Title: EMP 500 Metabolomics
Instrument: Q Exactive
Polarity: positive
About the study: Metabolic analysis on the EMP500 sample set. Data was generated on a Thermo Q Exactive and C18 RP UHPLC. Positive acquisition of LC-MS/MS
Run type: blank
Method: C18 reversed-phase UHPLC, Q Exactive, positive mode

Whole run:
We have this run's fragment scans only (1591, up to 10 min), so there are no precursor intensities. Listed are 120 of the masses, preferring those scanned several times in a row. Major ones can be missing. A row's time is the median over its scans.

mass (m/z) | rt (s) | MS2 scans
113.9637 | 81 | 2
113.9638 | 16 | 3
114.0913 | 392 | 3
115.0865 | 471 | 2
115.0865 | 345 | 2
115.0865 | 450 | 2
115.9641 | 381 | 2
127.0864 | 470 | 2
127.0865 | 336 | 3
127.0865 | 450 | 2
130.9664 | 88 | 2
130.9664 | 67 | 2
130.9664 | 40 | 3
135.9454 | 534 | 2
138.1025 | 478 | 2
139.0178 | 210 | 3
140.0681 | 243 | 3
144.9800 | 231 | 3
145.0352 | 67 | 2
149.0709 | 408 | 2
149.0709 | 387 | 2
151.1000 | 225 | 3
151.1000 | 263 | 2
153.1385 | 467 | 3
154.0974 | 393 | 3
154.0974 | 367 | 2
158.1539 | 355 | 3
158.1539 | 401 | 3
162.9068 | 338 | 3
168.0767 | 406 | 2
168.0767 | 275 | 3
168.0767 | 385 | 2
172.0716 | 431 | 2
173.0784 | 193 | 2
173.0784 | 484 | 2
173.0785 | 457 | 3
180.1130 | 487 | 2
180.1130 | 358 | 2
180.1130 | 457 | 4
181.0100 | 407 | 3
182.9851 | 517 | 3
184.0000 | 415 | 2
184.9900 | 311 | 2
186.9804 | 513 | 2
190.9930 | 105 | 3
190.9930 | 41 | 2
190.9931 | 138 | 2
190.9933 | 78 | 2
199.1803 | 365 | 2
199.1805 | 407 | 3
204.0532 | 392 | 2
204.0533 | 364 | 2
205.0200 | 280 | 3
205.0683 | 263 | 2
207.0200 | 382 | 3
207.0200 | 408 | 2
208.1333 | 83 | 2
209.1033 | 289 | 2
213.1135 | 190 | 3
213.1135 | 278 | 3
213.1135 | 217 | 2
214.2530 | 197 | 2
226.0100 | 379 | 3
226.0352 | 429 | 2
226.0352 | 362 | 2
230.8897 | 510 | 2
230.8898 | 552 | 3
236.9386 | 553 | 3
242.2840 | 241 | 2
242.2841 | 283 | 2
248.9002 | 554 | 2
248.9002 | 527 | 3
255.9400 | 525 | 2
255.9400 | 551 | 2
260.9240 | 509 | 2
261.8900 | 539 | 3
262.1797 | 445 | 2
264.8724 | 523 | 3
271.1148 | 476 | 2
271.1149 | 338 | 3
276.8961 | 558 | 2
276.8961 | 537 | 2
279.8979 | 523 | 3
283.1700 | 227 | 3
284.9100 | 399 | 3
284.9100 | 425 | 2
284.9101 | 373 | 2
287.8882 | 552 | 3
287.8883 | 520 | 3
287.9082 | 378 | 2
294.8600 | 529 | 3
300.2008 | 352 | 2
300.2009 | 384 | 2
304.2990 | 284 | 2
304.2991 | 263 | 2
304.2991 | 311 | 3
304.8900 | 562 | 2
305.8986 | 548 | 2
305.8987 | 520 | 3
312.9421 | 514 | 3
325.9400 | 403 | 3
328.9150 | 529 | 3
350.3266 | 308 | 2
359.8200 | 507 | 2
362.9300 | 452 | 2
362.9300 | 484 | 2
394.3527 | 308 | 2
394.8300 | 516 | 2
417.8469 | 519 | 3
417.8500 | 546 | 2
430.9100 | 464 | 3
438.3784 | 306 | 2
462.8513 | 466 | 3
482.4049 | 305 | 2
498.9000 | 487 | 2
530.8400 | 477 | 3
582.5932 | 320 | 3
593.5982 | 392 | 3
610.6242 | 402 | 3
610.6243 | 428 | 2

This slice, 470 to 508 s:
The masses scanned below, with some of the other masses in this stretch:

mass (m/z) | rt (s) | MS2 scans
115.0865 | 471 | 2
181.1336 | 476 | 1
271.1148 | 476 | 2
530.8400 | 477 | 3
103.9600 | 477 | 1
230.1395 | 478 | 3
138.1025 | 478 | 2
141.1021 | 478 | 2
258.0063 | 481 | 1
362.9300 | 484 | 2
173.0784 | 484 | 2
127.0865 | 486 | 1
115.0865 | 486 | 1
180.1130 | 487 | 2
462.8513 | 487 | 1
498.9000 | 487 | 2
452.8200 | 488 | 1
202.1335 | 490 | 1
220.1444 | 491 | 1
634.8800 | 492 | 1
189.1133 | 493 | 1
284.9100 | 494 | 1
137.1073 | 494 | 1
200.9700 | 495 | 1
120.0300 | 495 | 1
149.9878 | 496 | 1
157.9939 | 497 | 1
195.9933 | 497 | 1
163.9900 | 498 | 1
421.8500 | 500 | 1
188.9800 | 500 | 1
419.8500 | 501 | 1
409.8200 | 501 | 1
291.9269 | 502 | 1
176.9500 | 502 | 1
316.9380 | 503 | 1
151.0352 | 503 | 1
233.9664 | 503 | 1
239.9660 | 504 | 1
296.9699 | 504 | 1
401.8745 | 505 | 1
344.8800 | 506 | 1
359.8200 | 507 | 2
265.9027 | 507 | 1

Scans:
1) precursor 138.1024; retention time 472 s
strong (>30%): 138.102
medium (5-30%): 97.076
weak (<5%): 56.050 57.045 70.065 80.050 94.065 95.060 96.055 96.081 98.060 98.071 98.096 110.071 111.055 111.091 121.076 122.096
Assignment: Ion formula C7H12N3+; adduct and structure open.
Annotated peaks:
- m/z 138.102 C7H12N3+ precursor
- m/z 121.076 C7H9N2+
- m/z 111.091 C6H11N2+
- m/z 110.071 C5H8N3+
- m/z 98.096 C6H12N+
- m/z 98.071 C4H8N3+
- m/z 97.076 C5H9N2+
- m/z 96.081 C6H10N+
- m/z 96.055 C4H6N3+
- m/z 95.060 C5H7N2+
- m/z 94.065 C6H8N+
- m/z 80.050 C5H6N+
- m/z 70.065 C4H8N+
- m/z 57.045 C2H5N2+
- m/z 56.050 C3H6N+

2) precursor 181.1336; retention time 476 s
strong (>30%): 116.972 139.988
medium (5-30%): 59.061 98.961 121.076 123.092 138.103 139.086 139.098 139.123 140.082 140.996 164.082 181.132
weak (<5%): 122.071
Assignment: Mass differences fit C3H6 to 139.086. By mass alone: 139.123 C8H15N2+, 139.098 C6H11N4+, 138.103 C7H12N3+, 123.092 C7H11N2+, 121.076 C7H9N2+, 59.061 C2H7N2+. No confident formula. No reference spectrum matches.

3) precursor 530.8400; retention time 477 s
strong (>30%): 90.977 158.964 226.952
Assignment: Reads as salt cluster ion (C5H9O12Cl2Na7K+).

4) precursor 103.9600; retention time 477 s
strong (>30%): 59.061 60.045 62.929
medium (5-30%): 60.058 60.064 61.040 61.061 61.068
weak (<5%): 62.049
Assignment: No confident formula. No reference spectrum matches.

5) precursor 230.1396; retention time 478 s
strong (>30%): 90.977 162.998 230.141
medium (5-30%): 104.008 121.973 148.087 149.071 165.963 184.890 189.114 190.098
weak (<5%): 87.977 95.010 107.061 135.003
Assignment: Tentative composition C12H16N5+. A better scan would help confirm this.

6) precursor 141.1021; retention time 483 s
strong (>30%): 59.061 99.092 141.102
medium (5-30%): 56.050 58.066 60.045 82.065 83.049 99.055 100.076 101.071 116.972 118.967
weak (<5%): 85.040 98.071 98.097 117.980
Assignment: Ion formula C7H13N2O+; adduct and structure open.
Annotated peaks:
- m/z 141.102 C7H13N2O+ precursor
- m/z 101.071 C4H9N2O+
- m/z 100.076 C5H10NO+
- m/z 99.092 C5H11N2+
- m/z 99.055 C4H7N2O+
- m/z 85.040 C3H5N2O+
- m/z 83.049 C5H7O+
- m/z 82.065 C5H8N+
- m/z 60.045 C2H6NO+
- m/z 59.061 C2H7N2+
- m/z 58.066 C3H8N+
- m/z 56.050 C3H6N+

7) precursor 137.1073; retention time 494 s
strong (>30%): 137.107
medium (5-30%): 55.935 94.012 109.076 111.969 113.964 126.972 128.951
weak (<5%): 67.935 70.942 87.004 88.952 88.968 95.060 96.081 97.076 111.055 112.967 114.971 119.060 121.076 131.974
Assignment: Likely formula C8H12N2 ([M+H]+, ion C8H13N2+).

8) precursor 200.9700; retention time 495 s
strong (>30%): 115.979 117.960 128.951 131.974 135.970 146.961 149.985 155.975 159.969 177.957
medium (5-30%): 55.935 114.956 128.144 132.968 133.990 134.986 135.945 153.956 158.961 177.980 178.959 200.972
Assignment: Likely inorganic or metal-containing ion.

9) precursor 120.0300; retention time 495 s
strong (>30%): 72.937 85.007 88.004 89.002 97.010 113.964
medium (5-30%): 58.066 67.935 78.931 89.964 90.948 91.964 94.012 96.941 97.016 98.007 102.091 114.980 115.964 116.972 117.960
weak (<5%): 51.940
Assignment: Mass differences fit CH4O to 88.004. No confident formula. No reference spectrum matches.

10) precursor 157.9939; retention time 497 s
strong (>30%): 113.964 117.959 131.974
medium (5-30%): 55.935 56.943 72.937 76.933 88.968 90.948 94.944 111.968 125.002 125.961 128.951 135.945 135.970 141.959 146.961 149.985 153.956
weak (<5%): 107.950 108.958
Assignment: Likely inorganic or metal-containing ion.

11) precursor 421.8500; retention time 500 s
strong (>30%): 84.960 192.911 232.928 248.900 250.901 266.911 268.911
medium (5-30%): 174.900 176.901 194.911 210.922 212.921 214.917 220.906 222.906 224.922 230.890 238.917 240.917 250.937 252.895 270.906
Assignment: Likely inorganic or metal-containing ion.

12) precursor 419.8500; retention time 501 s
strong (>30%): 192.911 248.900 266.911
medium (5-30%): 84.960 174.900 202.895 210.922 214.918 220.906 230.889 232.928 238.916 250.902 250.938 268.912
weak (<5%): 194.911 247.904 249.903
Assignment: Likely inorganic or metal-containing ion.

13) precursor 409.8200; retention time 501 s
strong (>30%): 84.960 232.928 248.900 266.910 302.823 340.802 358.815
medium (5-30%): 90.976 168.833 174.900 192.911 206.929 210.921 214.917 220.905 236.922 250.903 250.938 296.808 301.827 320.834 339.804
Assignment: Likely inorganic or metal-containing ion.

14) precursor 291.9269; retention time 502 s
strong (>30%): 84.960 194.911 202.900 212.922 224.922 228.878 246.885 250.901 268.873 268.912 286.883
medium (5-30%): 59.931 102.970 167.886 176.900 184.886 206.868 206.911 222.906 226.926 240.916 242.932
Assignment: Likely inorganic or metal-containing ion.

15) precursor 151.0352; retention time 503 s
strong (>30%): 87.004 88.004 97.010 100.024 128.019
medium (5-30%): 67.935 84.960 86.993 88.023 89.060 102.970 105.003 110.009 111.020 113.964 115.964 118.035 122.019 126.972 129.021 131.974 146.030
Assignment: Reads as magnesium adduct ion (MgC5H7N2O2+). A better scan would help confirm this.

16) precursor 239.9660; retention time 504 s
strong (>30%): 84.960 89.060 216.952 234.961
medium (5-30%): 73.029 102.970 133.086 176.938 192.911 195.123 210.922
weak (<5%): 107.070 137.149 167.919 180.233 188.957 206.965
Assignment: Reads as calcium adduct ion (CaC3H6NO9+).

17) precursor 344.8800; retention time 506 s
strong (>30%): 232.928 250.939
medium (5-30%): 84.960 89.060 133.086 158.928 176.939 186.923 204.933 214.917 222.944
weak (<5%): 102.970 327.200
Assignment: Likely inorganic or metal-containing ion.

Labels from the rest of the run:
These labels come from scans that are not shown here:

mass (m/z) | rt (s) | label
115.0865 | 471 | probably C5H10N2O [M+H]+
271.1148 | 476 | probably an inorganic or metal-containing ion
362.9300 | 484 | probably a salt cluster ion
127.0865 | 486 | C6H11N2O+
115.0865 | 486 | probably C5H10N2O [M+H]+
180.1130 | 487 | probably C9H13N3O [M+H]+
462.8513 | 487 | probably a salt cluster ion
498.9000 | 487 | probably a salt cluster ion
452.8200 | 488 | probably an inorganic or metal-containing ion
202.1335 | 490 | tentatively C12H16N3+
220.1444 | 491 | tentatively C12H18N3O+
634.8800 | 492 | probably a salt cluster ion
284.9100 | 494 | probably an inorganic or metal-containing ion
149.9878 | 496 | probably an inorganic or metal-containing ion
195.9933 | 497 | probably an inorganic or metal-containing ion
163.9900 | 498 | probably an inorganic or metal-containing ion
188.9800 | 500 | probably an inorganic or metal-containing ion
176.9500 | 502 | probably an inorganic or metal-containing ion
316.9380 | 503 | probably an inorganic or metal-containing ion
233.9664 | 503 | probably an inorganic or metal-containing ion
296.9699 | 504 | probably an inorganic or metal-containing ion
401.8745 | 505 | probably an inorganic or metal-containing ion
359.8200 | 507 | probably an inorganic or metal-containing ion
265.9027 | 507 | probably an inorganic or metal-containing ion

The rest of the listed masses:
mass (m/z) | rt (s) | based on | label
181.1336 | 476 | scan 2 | unlabelled
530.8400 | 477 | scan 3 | probably a salt cluster ion
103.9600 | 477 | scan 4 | unlabelled
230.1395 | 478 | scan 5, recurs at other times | tentatively C12H16N5+ (perhaps background, or a peak's tail)
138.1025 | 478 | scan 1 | C7H12N3+
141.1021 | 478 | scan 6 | C7H13N2O+
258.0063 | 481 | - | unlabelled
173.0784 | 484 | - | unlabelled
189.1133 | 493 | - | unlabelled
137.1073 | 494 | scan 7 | probably C8H12N2 [M+H]+
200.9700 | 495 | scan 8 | probably an inorganic or metal-containing ion
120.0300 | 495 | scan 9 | unlabelled
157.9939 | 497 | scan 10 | probably an inorganic or metal-containing ion
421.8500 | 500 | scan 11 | probably an inorganic or metal-containing ion
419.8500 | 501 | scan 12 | probably an inorganic or metal-containing ion
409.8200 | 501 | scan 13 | probably an inorganic or metal-containing ion
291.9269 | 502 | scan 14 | probably an inorganic or metal-containing ion
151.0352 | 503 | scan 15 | probably a magnesium adduct ion
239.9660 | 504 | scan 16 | probably a calcium adduct ion
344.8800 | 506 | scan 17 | probably an inorganic or metal-containing ion